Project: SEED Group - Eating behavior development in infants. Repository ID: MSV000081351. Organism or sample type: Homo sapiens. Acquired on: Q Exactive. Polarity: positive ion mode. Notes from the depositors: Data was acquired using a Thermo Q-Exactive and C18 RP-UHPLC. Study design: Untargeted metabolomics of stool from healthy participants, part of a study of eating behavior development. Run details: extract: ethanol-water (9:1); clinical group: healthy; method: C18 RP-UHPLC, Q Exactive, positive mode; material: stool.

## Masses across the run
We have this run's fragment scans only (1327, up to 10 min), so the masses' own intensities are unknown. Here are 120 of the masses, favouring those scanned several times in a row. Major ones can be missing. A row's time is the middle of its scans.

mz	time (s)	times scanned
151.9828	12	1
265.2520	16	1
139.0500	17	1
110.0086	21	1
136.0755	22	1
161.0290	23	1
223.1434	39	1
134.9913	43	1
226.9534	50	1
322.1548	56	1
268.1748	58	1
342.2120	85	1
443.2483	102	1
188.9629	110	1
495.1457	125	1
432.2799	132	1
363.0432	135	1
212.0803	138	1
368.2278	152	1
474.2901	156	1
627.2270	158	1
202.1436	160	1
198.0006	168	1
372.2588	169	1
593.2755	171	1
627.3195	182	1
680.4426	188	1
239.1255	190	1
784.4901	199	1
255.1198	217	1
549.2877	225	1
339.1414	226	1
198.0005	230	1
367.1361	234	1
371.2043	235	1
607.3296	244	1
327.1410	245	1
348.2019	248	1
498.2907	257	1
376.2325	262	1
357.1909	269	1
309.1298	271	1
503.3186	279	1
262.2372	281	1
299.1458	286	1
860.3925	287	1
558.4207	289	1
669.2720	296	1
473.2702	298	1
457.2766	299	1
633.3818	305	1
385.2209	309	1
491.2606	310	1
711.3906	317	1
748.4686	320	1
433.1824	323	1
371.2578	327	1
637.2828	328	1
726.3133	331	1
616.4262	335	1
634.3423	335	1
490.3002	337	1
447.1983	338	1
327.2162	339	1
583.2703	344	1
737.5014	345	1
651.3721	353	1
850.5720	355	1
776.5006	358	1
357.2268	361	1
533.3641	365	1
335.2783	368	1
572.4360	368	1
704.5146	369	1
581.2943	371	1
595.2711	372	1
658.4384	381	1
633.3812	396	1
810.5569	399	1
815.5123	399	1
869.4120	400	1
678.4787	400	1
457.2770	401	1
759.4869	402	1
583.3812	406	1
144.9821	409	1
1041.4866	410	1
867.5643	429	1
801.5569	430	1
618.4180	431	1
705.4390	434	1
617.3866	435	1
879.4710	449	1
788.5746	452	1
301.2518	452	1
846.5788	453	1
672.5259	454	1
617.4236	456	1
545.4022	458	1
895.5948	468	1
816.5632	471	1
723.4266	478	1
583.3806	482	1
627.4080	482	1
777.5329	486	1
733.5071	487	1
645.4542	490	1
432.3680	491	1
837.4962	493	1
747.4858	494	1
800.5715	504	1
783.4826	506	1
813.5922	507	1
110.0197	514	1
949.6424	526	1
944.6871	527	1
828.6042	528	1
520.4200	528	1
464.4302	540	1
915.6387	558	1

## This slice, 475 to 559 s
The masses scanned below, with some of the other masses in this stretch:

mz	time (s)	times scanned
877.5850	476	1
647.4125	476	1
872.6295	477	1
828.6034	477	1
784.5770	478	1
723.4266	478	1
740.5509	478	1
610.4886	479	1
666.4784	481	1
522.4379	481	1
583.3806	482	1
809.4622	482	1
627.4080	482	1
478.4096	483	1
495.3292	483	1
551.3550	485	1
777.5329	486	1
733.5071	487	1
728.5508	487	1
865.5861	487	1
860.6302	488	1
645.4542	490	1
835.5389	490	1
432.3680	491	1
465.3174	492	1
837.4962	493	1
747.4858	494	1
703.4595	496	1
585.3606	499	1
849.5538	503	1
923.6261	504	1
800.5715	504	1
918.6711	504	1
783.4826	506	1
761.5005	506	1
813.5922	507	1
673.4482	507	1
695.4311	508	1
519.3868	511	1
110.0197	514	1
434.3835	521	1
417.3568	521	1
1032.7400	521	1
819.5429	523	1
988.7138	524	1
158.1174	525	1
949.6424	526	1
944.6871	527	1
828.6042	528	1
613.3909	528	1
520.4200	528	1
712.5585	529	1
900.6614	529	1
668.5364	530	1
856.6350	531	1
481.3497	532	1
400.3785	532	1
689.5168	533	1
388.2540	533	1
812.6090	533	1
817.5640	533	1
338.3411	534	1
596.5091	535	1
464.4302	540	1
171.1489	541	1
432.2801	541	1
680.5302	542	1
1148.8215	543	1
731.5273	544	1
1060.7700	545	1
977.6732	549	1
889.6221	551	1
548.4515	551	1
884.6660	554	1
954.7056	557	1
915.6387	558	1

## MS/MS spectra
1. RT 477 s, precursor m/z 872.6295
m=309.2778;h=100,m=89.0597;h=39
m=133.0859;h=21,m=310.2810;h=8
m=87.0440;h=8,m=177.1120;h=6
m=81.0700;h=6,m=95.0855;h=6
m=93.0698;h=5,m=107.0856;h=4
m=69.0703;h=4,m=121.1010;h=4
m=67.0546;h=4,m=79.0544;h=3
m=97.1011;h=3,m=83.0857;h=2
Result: Ion C44H90NO15+, likely [M+NH4]+ of C44H86O15; structure open.
Annotated peaks:
- 69.0703 = C5H9+
- 81.0700 = C6H9+
- 87.0440 = C4H7O2+
- 89.0597 = C4H9O2+
- 93.0698 = C7H9+
- 95.0855 = C7H11+
- 107.0856 = C8H11+
- 121.1010 = C9H13+
- 177.1120 = C8H17O4+
- 309.2778 = C20H37O2+
Candidates for C44H86O15 [M+NH4]+, with the chance of each:
- CCCCCCCCC=CCCCCCCCC(=O)OCCOCCOCCOCCOCCOCCOCCOCCOCCOCCOCCOCCOCCO (in silico) (0.20)
- none of these (0.80)

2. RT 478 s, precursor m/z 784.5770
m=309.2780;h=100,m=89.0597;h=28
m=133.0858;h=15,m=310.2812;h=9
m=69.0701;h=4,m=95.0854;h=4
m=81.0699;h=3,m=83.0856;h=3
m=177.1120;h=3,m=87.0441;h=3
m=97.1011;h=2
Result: Ion C40H82NO13+, likely [M+NH4]+ of C40H78O13; structure open.
Annotated peaks:
- 89.0597 = C4H9O2+
- 309.2780 = C20H37O2+
Candidates for C40H78O13 [M+NH4]+, with the chance of each:
- CCCCCCCCC=CCCCCCCCC(=O)OCCOCCOCCOCCOCCOCCOCCOCCOCCOCCOCCO (in silico) (0.20)
- none of these (0.80)

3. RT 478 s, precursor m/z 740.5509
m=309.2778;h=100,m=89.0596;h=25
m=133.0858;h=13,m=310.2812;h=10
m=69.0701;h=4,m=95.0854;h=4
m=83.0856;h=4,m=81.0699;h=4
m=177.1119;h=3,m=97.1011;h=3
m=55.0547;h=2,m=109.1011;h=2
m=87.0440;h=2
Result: Ion C38H78NO12+, likely [M+NH4]+ of C38H74O12; structure open.
Annotated peaks:
- 69.0701 = C5H9+
- 89.0596 = C4H9O2+
- 95.0854 = C7H11+
- 309.2778 = C20H37O2+
Candidates for C38H74O12 [M+NH4]+, with the chance of each:
- CCCCCCCCC=CCCCCCCCC(=O)OCCOCCOCCOCCOCCOCCOCCOCCOCCOCCO (in silico) (0.22)
- none of these (0.78)

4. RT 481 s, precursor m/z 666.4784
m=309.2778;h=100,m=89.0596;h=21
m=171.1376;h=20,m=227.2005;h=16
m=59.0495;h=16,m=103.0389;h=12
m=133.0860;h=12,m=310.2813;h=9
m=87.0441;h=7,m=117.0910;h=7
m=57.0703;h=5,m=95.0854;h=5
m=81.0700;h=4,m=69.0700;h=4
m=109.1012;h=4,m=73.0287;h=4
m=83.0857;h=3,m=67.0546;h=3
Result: Ion C34H68NO11+, likely [M+NH4]+ of C34H64O11; structure open.
Annotated peaks:
- 57.0703 = C4H9+
- 59.0495 = C3H7O+
- 69.0700 = C5H9+
- 81.0700 = C6H9+
- 87.0441 = C4H7O2+
- 89.0596 = C4H9O2+
- 95.0854 = C7H11+
- 103.0389 = C4H7O3+
- 117.0910 = C6H13O2+
- 171.1376 = C10H19O2+
- 227.2005 = C14H27O2+
- 309.2778 = C20H37O2+
Candidates for C34H64O11 [M+NH4]+, with the chance of each:
- CCCCCCCCC=CCCCCCCCC(=O)OCCOCCOCCOCCOCCOCCOCCOCC(=O)O (in silico) (0.10)
- CCCCCCCCC=CCCCCCCCC(=O)OCCOCCOCC(OCCO)C1OCC(OCCO)C1OCCO (0.05)
- CCCCCCCCC=CCCCCCCCC(=O)OCCOCC(OCCO)C1OCC(OCCOCCO)C1OCCO (0.05)
- none of these (0.80)

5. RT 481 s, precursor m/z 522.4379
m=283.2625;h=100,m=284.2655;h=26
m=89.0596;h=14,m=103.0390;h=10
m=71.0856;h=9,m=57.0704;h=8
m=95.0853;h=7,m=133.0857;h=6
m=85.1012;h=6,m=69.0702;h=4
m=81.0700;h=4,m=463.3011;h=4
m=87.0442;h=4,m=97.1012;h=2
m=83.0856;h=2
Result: By mass alone: 103.0390 C4H7O3+, 95.0853 C7H11+, 89.0596 C4H9O2+, 85.1012 C6H13+, 71.0856 C5H11+, 57.0704 C4H9+. Ranked ion formulas (unconfirmed): C28H60NO7+, score 0.20. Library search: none.

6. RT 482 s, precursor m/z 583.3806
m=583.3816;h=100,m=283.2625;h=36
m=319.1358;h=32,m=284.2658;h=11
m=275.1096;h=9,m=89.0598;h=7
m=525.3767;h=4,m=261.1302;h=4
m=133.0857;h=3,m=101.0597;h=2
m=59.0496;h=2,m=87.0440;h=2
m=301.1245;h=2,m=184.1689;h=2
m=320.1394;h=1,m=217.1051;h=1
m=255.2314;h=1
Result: Ion C30H56NaO9+, likely [M+Na]+ of C30H56O9; structure open.
Annotated peaks:
- 59.0496 = C3H7O+
- 87.0440 = C4H7O2+
- 89.0598 = C4H9O2+
- 101.0597 = C5H9O2+
- 261.1302 = C10H22NaO6+
- 275.1096 = C10H20NaO7+
- 283.2625 = C18H35O2+
- 301.1245 = C12H22NaO7+
- 319.1358 = C12H24NaO8+
- 583.3816 = C30H56NaO9+ (precursor)
Candidates for C30H56O9 [M+Na]+, with the chance of each:
- CCCCCCCCC=CCCCCCCCC(=O)OCCOCCOCCOCCOCCOCC(=O)O (in silico) (0.21)
- none of these (0.79)

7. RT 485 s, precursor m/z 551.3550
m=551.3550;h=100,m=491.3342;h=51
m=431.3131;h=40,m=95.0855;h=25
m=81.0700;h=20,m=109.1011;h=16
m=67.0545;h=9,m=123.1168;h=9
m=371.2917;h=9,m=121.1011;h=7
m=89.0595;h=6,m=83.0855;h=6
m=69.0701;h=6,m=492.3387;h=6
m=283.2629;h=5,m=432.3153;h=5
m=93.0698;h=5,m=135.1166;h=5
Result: Ion C29H52NaO8+, likely [M+Na]+ of C29H52O8; structure open.
Annotated peaks:
- 67.0545 = C5H7+
- 69.0701 = C5H9+
- 81.0700 = C6H9+
- 83.0855 = C6H11+
- 93.0698 = C7H9+
- 95.0855 = C7H11+
- 109.1011 = C8H13+
- 121.1011 = C9H13+
- 123.1168 = C9H15+
- 135.1166 = C10H15+
- 283.2629 = C18H35O2+
- 371.2917 = C23H40NaO2+ (loss of C6H12O6)
- 431.3131 = C25H44NaO4+ (loss of C4H8O4)
- 491.3342 = C27H48NaO6+ (loss of C2H4O2)
- 551.3550 = C29H52NaO8+ (precursor)

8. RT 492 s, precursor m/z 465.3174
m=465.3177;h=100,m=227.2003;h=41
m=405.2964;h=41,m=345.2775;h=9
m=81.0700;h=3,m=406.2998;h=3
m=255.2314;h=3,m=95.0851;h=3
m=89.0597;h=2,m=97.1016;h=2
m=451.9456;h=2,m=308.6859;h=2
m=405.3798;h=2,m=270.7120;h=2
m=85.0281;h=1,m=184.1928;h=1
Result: Ion C25H46NaO6+, likely [M+Na]+ of C25H46O6; structure open.
Annotated peaks:
- 81.0700 = C6H9+
- 95.0851 = C7H11+
- 97.1016 = C7H13+
- 227.2003 = C14H27O2+
- 255.2314 = C16H31O2+
- 405.2964 = C23H42NaO4+ (loss of C2H4O2)
- 465.3177 = C25H46NaO6+ (precursor)

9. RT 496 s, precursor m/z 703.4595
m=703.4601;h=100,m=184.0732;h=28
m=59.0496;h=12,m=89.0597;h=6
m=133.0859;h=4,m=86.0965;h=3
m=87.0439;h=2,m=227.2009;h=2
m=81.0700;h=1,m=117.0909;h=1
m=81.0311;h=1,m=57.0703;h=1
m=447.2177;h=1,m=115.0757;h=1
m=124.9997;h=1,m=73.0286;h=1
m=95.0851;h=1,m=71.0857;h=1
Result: By mass alone: 89.0597 C4H9O2+, 87.0439 C4H7O2+, 86.0965 C5H12N+, 59.0496 C3H7O+. Commonly read as 89.0597 (polyethylene glycol unit), though other structures fit. No formula scored well. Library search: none.

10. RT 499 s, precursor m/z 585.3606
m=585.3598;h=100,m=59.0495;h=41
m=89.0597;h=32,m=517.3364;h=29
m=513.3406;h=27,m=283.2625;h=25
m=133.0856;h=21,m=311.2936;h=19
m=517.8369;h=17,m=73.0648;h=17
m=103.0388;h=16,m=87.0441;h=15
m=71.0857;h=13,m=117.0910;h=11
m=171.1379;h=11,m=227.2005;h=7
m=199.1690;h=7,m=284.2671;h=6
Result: By mass alone: 171.1379 C10H19O2+, 117.0910 C6H13O2+, 103.0388 C4H7O3+, 89.0597 C4H9O2+, 87.0441 C4H7O2+, 73.0648 C4H9O+, 71.0857 C5H11+, 59.0495 C3H7O+. Commonly read as 89.0597 (polyethylene glycol unit), though other structures fit. Ranked ion formulas (unconfirmed): C31H53O10+, score 0.10. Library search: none.

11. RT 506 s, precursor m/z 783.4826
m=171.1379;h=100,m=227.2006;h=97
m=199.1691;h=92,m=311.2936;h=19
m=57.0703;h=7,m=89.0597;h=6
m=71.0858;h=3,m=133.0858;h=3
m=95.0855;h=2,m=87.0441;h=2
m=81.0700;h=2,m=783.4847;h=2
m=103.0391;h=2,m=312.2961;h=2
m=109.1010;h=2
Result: By mass alone: 171.1379 C10H19O2+, 89.0597 C4H9O2+, 57.0703 C4H9+. No formula scored well. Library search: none.

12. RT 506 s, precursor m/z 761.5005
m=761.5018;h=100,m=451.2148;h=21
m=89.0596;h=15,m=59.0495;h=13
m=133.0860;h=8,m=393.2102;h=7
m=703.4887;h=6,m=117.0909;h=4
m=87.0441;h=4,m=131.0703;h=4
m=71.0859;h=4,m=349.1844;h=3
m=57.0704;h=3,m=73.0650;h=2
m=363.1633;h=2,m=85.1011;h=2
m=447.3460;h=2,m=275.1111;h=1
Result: Likely CCCCCCCCCCCCCCCCCC(=O)OCCOCCOCCOCCOCCOCCOCCOCCOCCOCC(=O)O or a close isomer (C38H74O13, [M+Na]+).
Annotated peaks:
- 57.0704 = C4H9+
- 59.0495 = C3H7O+
- 71.0859 = C5H11+
- 73.0650 = C4H9O+
- 85.1011 = C6H13+
- 87.0441 = C4H7O2+
- 89.0596 = C4H9O2+
- 117.0909 = C6H13O2+
- 131.0703 = C6H11O3+
- 275.1111 = C10H20NaO7+
- 447.3460 = C26H48NaO4+
- 451.2148 = C18H36NaO11+
- 761.5018 = C38H74NaO13+ (precursor)

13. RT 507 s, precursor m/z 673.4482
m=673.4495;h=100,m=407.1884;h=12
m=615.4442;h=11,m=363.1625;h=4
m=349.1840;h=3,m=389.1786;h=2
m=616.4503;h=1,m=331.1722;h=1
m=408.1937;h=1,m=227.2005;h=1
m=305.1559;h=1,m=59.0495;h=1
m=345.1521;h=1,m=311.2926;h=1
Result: Tentatively CCCCCCCCCCCCCCCCCC(=O)OCCOCCOCCOCCOCCOCCOCCOCC(=O)O or a related isomer (C34H66O11, [M+Na]+). Likely class: Carboxylic acids and derivatives.
Annotated peaks:
- 59.0495 = C3H7O+
- 227.2005 = C14H27O2+
- 305.1559 = C12H26NaO7+
- 331.1722 = C14H28NaO7+
- 345.1521 = C14H26NaO8+
- 363.1625 = C14H28NaO9+
- 389.1786 = C16H30NaO9+
- 407.1884 = C16H32NaO10+
- 673.4495 = C34H66NaO11+ (precursor)

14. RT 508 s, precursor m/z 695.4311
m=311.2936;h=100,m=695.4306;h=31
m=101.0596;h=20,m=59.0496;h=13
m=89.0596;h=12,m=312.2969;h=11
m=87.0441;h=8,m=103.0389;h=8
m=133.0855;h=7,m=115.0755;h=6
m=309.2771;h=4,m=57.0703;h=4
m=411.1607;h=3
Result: Comes out with scan 13, and the two masses fit one molecule, C34H66O11, as [M+Na]+ there and [M+2Na-H]+ here. Going by this scan only: By mass alone: 115.0755 C6H11O2+, 103.0389 C4H7O3+, 101.0596 C5H9O2+, 89.0596 C4H9O2+, 87.0441 C4H7O2+, 59.0496 C3H7O+. Ranked ion formulas (unconfirmed): C45H59O6+, score 0.25; C36H64NaO11+, score 0.10. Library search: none.

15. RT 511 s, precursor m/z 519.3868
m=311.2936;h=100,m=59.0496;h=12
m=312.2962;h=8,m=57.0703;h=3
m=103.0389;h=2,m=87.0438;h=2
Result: Best ion formula, uncertain: C28H55O8+. This ion alone may not settle the call.
Annotated peaks:
- 59.0496 = C3H7O+
- 311.2936 = C20H39O2+

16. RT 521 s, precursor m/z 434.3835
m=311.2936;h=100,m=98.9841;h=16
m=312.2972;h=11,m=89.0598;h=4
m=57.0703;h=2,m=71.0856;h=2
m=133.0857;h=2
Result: The ion is C24H52NO5+. Some main peaks are unassigned, so the spectrum may be mixed.

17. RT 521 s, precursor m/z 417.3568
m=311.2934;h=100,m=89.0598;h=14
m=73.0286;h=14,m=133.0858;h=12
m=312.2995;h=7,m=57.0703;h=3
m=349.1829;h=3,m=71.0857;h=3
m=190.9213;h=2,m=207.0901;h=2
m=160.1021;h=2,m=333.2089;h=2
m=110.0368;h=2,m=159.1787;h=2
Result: Ion C24H49O5+, likely [M+H]+ of C24H48O5; structure open. Likely class: Fatty Acyls.
Annotated peaks:
- 73.0286 = C3H5O2+
- 311.2934 = C20H39O2+ (loss of C4H10O3)
Candidates for C24H48O5 [M+H]+, with the chance of each:
- 2-[2-(2-hydroxyethoxy)ethoxy]ethyl octadecanoate, CCCCCCCCCCCCCCCCCC(=O)OCCOCCOCCO (0.50)
- 2-[2-(2-hydroxyethoxy)ethoxy]ethyl 16-methylheptadecanoate, CC(C)CCCCCCCCCCCCCCC(=O)OCCOCCOCCO (0.19)
- none of these (0.31)

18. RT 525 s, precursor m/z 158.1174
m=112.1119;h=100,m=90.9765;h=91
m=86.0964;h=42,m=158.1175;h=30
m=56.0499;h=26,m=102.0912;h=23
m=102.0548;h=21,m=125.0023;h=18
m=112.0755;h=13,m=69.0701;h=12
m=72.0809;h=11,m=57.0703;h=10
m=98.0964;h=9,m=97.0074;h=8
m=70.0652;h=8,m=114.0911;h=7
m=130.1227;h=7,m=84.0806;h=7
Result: Ion C8H16NO2+, likely [M+H]+ of C8H15NO2; structure open. Likely class: Carboxylic acids and derivatives.
Annotated peaks:
- 56.0499 = C3H6N+ (loss of C5H10O2)
- 57.0703 = C4H9+ (loss of C4H7NO2)
- 69.0701 = C5H9+ (loss of C3H7NO2)
- 70.0652 = C4H8N+ (loss of C4H8O2)
- 72.0809 = C4H10N+ (loss of C4H6O2)
- 84.0806 = C5H10N+ (loss of C3H6O2)
- 86.0964 = C5H12N+ (loss of C3H4O2)
- 98.0964 = C6H12N+ (loss of C2H4O2)
- 102.0548 = C4H8NO2+ (loss of C4H8)
- 102.0912 = C5H12NO+ (loss of C3H4O)
- 112.0755 = C6H10NO+ (loss of C2H6O)
- 112.1119 = C7H14N+ (loss of CH2O2)
- 114.0911 = C6H12NO+ (loss of C2H4O)
- 130.1227 = C7H16NO+ (loss of CO)
- 158.1175 = C8H16NO2+ (precursor)
Candidates for C8H15NO2 [M+H]+, with the chance of each:
- 2-(ethenylamino)-4-methylpentanoic acid, C=CNC(CC(C)C)C(=O)O (0.07)
- 2-methyl-4-(2-methylpropyl)-1,3-oxazolidin-5-one, CC(C)CC1NC(C)OC1=O (0.07)
- none of these (0.86)

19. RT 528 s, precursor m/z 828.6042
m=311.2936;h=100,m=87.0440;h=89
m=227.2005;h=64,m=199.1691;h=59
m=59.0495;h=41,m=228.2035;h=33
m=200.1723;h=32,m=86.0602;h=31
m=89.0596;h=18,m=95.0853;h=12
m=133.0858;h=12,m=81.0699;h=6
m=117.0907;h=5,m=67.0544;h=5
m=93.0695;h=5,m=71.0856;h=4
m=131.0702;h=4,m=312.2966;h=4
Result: The ion is C42H86NO14+.
Annotated peaks:
- 59.0495 = C3H7O+
- 67.0544 = C5H7+
- 71.0856 = C5H11+
- 81.0699 = C6H9+
- 87.0440 = C4H7O2+
- 89.0596 = C4H9O2+
- 93.0695 = C7H9+
- 95.0853 = C7H11+
- 117.0907 = C6H13O2+
- 131.0702 = C6H11O3+
- 199.1691 = C12H23O2+
- 227.2005 = C14H27O2+
- 311.2936 = C20H39O2+

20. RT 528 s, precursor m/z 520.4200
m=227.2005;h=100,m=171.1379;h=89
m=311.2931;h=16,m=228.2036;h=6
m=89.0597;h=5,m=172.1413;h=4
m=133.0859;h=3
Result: The ion is C28H58NO7+.
Annotated peaks:
- 171.1379 = C10H19O2+
- 227.2005 = C14H27O2+
- 311.2931 = C20H39O2+

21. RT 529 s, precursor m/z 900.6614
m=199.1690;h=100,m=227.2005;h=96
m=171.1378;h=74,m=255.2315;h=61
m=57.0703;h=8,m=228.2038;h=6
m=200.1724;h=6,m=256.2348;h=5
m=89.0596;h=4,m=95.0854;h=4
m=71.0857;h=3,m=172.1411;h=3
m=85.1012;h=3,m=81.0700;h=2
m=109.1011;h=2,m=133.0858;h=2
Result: Ion C46H94NO15+, likely [M+NH4]+ of C46H90O15; structure open. Likely class: Glycerolipids.
Annotated peaks:
- 57.0703 = C4H9+
- 89.0596 = C4H9O2+
- 171.1378 = C10H19O2+
- 199.1690 = C12H23O2+
- 227.2005 = C14H27O2+
- 255.2315 = C16H31O2+
Candidates for C46H90O15 [M+NH4]+, with the chance of each:
- CCCCCCCCCCCC(=O)OCCOCCOCCOCCOCCOCCOCCOCCOCCOCCOCCOCCOC(=O)CCCCCCCCC (0.48)
- CCCCCCCCCCCCCC(=O)OCCOCCOCCOCCOCCOCCOCCOCCOCCOCCOCCOCCOC(=O)CCCCCCC (in silico) (0.08)
- none of these (0.44)

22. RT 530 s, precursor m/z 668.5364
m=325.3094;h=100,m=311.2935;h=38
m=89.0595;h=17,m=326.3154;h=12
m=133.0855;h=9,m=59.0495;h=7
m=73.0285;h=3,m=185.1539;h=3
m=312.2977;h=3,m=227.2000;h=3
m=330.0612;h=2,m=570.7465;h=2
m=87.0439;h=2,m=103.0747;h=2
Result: By mass alone: 89.0595 C4H9O2+, 59.0495 C3H7O+. Commonly read as 89.0595 (polyethylene glycol unit), though other structures fit. Ranked ion formulas (unconfirmed): C41H70N3O4+, score 0.14. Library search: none.

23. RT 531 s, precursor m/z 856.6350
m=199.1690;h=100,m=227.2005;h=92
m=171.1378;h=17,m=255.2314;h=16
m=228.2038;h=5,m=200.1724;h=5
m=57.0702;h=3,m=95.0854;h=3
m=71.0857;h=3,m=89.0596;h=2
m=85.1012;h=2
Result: Likely CCCCCCCCCCCC(=O)OCCOCCOCCOCCOCCOCCOCCOCCOCCOCCOCCOC(=O)CCCCCCCCC or a close isomer (C44H86O14, [M+NH4]+).
Annotated peaks:
- 171.1378 = C10H19O2+
- 199.1690 = C12H23O2+
- 227.2005 = C14H27O2+
- 255.2314 = C16H31O2+

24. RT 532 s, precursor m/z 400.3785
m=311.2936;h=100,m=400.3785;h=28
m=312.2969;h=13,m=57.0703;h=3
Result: The ion is C24H50NO3+.
Annotated peaks:
- 311.2936 = C20H39O2+ (loss of C4H11NO)
- 400.3785 = C24H50NO3+ (precursor)
Candidates for C24H50NO3 [M]+, with the chance of each:
- 2-hydroxyethyl-dimethyl-(2-octadecanoyloxyethyl)azanium, CCCCCCCCCCCCCCCCCC(=O)OCC[N+](C)(C)CCO (0.33)
- none of these (0.67)

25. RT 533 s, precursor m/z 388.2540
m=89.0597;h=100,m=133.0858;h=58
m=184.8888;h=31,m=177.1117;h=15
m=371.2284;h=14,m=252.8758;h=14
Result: [M+NH4]+ of C16H34O9: Octaethylene glycol, OCCOCCOCCOCCOCCOCCOCCOCCO. Likely class: Organooxygen compounds.
Annotated peaks:
- 89.0597 = C4H9O2+ (piece *CCOCCO)
- 177.1117 = C8H17O4+ (piece *CCOCCOCCOCCO)
- 371.2284 = C16H35O9+ (loss of NH3)
Candidates for C16H34O9 [M+NH4]+, with the chance of each:
- Octaethylene glycol, OCCOCCOCCOCCOCCOCCOCCOCCO (0.91)
- none of these (0.09)

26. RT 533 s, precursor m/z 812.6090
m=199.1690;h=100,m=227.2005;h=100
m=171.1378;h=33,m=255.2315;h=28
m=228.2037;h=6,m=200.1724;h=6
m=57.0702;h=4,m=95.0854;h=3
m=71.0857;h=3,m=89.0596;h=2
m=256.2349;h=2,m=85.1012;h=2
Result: Ion C42H86NO13+, likely [M+NH4]+ of C42H82O13; structure open.
Annotated peaks:
- 57.0702 = C4H9+
- 171.1378 = C10H19O2+
- 199.1690 = C12H23O2+
- 227.2005 = C14H27O2+
- 255.2315 = C16H31O2+
Candidates for C42H82O13 [M+NH4]+, with the chance of each:
- CCCCCCCCCCCC(=O)OCCOCCOCCOCCOCCOCCOCCOCCOCCOCCOC(=O)CCCCCCCCC (0.32)
- CCCCCCCCCCCCCC(=O)OCCOCCOCCOCCOCCOCCOCCOCCOCCOCCOC(=O)CCCCCCC (in silico) (0.09)
- none of these (0.59)

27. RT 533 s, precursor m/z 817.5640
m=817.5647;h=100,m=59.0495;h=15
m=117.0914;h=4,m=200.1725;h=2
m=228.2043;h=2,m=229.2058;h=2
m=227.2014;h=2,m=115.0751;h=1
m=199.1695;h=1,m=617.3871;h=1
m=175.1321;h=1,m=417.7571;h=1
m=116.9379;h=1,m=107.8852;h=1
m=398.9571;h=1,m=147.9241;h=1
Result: Comes out with scan 26, and the two masses fit one molecule, C42H82O13, as [M+NH4]+ there and [M+Na]+ here. Tentatively CCCCCCCCCCCC(=O)OCCOCCOCCOCCOCCOCCOCCOCCOCCOCCOC(=O)CCCCCCCCC or a related isomer (C42H82O13, [M+Na]+).
Annotated peaks:
- 59.0495 = C3H7O+
- 115.0751 = C6H11O2+
- 117.0914 = C6H13O2+
- 175.1321 = C9H19O3+
- 199.1695 = C12H23O2+
- 227.2014 = C14H27O2+
- 617.3871 = C30H58NaO11+
- 817.5647 = C42H82NaO13+ (precursor)

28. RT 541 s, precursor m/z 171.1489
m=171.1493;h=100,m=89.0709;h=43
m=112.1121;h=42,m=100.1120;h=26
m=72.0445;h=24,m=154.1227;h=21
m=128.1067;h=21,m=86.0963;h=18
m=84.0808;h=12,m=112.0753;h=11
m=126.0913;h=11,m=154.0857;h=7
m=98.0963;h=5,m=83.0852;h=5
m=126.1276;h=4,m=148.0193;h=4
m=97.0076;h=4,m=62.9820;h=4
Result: Ion C9H19N2O+, likely [M+H]+ of C9H18N2O; structure open.
Annotated peaks:
- 72.0445 = C3H6NO+ (loss of C6H13N)
- 83.0852 = C6H11+ (loss of C3H8N2O)
- 84.0808 = C5H10N+ (loss of C4H9NO)
- 86.0963 = C5H12N+ (loss of C4H7NO)
- 89.0709 = C3H9N2O+ (loss of C6H10)
- 98.0963 = C6H12N+ (loss of C3H7NO)
- 100.1120 = C6H14N+ (loss of C3H5NO)
- 112.0753 = C6H10NO+ (loss of C3H9N)
- 112.1121 = C7H14N+ (loss of C2H5NO)
- 126.0913 = C7H12NO+ (loss of C2H7N)
- 126.1276 = C8H16N+ (loss of CH3NO)
- 128.1067 = C7H14NO+ (loss of C2H5N)
- 154.1227 = C9H16NO+ (loss of NH3)
- 171.1493 = C9H19N2O+ (precursor)

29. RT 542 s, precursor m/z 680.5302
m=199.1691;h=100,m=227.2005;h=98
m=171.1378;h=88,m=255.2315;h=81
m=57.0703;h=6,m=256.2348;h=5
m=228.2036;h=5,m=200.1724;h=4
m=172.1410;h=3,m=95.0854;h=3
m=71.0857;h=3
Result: Ion C36H74NO10+, likely [M+NH4]+ of C36H70O10; structure open. Likely class: Fatty Acyls.
Annotated peaks:
- 57.0703 = C4H9+
- 171.1378 = C10H19O2+
- 199.1691 = C12H23O2+
- 227.2005 = C14H27O2+
- 255.2315 = C16H31O2+
Candidates for C36H70O10 [M+NH4]+, with the chance of each:
- CCCCCCCCCCCC(=O)OCCOCCOCCOCCOCCOCCOCCOC(=O)CCCCCCCCC (0.50)
- CCCCCCCCCCCCCC(=O)OCCOCCOCCOCCOCCOCCOCCOC(=O)CCCCCCC (in silico) (0.06)
- none of these (0.44)

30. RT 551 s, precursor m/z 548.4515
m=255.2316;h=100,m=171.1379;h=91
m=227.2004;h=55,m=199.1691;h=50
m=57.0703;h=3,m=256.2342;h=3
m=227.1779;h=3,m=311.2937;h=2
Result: The ion is C30H62NO7+. Likely class: Fatty Acyls.
Annotated peaks:
- 171.1379 = C10H19O2+
- 199.1691 = C12H23O2+
- 227.2004 = C14H27O2+
- 255.2316 = C16H31O2+

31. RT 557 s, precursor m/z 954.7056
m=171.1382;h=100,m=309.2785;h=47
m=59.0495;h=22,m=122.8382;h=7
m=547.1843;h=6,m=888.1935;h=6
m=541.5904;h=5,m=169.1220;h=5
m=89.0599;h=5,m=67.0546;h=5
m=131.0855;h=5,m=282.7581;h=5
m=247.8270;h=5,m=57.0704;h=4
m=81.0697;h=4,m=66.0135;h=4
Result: Ion C50H100NO15+, likely [M+NH4]+ of C50H96O15; structure open.
Annotated peaks:
- 57.0704 = C4H9+
- 59.0495 = C3H7O+
- 67.0546 = C5H7+
- 89.0599 = C4H9O2+
- 131.0855 = C10H11+
- 169.1220 = C10H17O2+
- 171.1382 = C10H19O2+
- 309.2785 = C20H37O2+
Candidates for C50H96O15 [M+NH4]+, with the chance of each:
- CCCCCCCCC=CCCCCCCCC(=O)OCCOCCOCCOCCOCCOCCOCCOCCOCCOCCOCCOCCOC(=O)CCCCCCC (in silico) (0.20)
- none of these (0.80)

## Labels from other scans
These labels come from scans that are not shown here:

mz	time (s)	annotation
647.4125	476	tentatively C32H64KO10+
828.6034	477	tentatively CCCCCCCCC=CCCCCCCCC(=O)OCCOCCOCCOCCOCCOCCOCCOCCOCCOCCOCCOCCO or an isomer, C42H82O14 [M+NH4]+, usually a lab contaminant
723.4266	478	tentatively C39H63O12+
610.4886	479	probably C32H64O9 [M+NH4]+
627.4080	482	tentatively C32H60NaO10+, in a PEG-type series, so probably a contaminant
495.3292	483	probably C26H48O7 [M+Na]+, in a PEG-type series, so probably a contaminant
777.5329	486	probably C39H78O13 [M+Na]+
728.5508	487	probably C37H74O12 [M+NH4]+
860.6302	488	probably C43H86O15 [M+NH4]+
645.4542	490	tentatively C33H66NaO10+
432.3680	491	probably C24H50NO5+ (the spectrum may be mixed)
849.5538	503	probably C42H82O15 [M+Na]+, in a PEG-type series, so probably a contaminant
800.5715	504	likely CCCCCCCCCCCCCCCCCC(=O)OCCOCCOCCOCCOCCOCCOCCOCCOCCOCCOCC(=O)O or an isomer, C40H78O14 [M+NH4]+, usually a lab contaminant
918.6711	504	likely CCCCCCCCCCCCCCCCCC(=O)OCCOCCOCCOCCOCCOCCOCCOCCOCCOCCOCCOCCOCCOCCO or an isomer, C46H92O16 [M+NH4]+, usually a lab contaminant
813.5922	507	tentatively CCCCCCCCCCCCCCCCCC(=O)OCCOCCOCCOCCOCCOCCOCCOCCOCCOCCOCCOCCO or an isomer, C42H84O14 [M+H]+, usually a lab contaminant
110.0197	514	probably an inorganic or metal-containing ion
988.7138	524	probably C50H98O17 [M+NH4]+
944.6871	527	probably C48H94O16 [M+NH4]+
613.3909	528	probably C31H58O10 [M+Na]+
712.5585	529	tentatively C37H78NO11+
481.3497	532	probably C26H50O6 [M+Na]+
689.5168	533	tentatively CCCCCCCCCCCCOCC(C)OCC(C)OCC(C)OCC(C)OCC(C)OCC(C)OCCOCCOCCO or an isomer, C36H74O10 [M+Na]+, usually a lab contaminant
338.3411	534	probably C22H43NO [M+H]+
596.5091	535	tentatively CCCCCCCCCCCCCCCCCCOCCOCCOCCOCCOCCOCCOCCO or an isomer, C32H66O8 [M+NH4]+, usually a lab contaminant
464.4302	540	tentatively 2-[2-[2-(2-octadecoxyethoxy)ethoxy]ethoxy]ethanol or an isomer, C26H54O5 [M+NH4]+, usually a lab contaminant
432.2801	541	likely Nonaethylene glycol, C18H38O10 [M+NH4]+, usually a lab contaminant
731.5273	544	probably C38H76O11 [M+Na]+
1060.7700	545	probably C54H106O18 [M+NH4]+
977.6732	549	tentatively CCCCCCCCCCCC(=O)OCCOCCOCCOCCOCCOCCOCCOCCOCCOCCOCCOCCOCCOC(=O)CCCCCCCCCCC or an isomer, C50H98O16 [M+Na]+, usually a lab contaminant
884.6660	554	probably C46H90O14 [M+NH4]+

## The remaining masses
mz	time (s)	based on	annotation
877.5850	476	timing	probably [M+Na]+ of the molecule that gives 872.6295 (C44H86O15)
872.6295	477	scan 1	probably C44H86O15 [M+NH4]+
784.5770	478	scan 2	probably C40H78O13 [M+NH4]+
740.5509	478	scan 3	probably C38H74O12 [M+NH4]+
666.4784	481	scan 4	probably C34H64O11 [M+NH4]+
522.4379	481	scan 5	not assigned
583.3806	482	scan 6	probably C30H56O9 [M+Na]+, in a PEG-type series, so probably a contaminant
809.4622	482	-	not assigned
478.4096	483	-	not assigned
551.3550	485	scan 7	probably C29H52O8 [M+Na]+
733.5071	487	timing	probably [M+Na]+ of the molecule that gives 728.5508 (C37H74O12)
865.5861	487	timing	probably [M+Na]+ of the molecule that gives 860.6302 (C43H86O15)
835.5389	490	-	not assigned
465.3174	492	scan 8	probably C25H46O6 [M+Na]+
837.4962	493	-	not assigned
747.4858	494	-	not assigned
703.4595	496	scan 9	not assigned
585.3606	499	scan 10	not assigned
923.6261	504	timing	probably [M+Na]+ of the molecule that gives 918.6711 (C46H92O16), usually a lab contaminant
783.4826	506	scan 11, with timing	probably [M+2Na-H]+ of the molecule that gives 761.5005 (C38H74O13), usually a lab contaminant
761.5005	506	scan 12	likely CCCCCCCCCCCCCCCCCC(=O)OCCOCCOCCOCCOCCOCCOCCOCCOCCOCC(=O)O or an isomer, C38H74O13 [M+Na]+, usually a lab contaminant
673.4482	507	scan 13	tentatively CCCCCCCCCCCCCCCCCC(=O)OCCOCCOCCOCCOCCOCCOCCOCC(=O)O or an isomer, C34H66O11 [M+Na]+, usually a lab contaminant
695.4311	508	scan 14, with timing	probably [M+2Na-H]+ of the molecule that gives 673.4482 (C34H66O11), usually a lab contaminant
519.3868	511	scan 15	tentatively C28H55O8+
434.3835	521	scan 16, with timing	probably [M+NH4]+ of the molecule that gives 417.3568 (C24H48O5)
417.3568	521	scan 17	probably C24H48O5 [M+H]+
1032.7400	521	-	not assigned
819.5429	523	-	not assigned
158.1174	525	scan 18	probably C8H15NO2 [M+H]+
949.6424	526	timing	probably [M+Na]+ of the molecule that gives 944.6871 (C48H94O16)
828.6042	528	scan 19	C42H86NO14+
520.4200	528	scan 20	C28H58NO7+
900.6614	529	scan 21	probably C46H90O15 [M+NH4]+
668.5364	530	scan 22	not assigned
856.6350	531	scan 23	likely CCCCCCCCCCCC(=O)OCCOCCOCCOCCOCCOCCOCCOCCOCCOCCOCCOC(=O)CCCCCCCCC or an isomer, C44H86O14 [M+NH4]+, usually a lab contaminant
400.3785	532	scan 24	C24H50NO3+
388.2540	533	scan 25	Octaethylene glycol, C16H34O9 [M+NH4]+, usually a lab contaminant
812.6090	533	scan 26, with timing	probably [M+NH4]+ of the molecule that gives 817.5640 (C42H82O13), usually a lab contaminant
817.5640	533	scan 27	tentatively CCCCCCCCCCCC(=O)OCCOCCOCCOCCOCCOCCOCCOCCOCCOCCOC(=O)CCCCCCCCC or an isomer, C42H82O13 [M+Na]+, usually a lab contaminant
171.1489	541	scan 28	probably C9H18N2O [M+H]+
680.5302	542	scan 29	probably C36H70O10 [M+NH4]+
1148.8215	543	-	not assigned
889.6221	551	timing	probably [M+Na]+ of the molecule that gives 884.6660 (C46H90O14)
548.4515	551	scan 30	C30H62NO7+
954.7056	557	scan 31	probably C50H96O15 [M+NH4]+
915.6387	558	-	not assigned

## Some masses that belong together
- At 477 s, 2 masses probably come from one molecule, C44H86O15: 872.6295 [M+NH4]+ and 877.5850 [M+Na]+.
- At 487 s, 2 masses probably come from one molecule, C37H74O12: 728.5508 [M+NH4]+ and 733.5071 [M+Na]+.
- At 488 s, 2 masses probably come from one molecule, C43H86O15: 860.6302 [M+NH4]+ and 865.5861 [M+Na]+.
- At 504 s, 2 masses probably come from one molecule, likely CCCCCCCCCCCCCCCCCC(=O)OCCOCCOCCOCCOCCOCCOCCOCCOCCOCCOCCOCCOCCOCCO or an isomer (C46H92O16), usually a lab contaminant: 918.6711 [M+NH4]+ and 923.6261 [M+Na]+.
- At 506 s, 2 masses probably come from one molecule, likely CCCCCCCCCCCCCCCCCC(=O)OCCOCCOCCOCCOCCOCCOCCOCCOCCOCC(=O)O or an isomer (C38H74O13), usually a lab contaminant: 761.5005 [M+Na]+ and 783.4826 [M+2Na-H]+.
- At 507 s, 2 masses probably come from one molecule, tentatively CCCCCCCCCCCCCCCCCC(=O)OCCOCCOCCOCCOCCOCCOCCOCC(=O)O or an isomer (C34H66O11), usually a lab contaminant: 673.4482 [M+Na]+ and 695.4311 [M+2Na-H]+.
- At 521 s, 2 masses probably come from one molecule, C24H48O5: 417.3568 [M+H]+ and 434.3835 [M+NH4]+.
- At 527 s, 2 masses probably come from one molecule, C48H94O16: 944.6871 [M+NH4]+ and 949.6424 [M+Na]+.
- At 533 s, 2 masses probably come from one molecule, tentatively CCCCCCCCCCCC(=O)OCCOCCOCCOCCOCCOCCOCCOCCOCCOCCOC(=O)CCCCCCCCC or an isomer (C42H82O13), usually a lab contaminant: 817.5640 [M+Na]+ and 812.6090 [M+NH4]+.
- At 554 s, 2 masses probably come from one molecule, C46H90O14: 884.6660 [M+NH4]+ and 889.6221 [M+Na]+.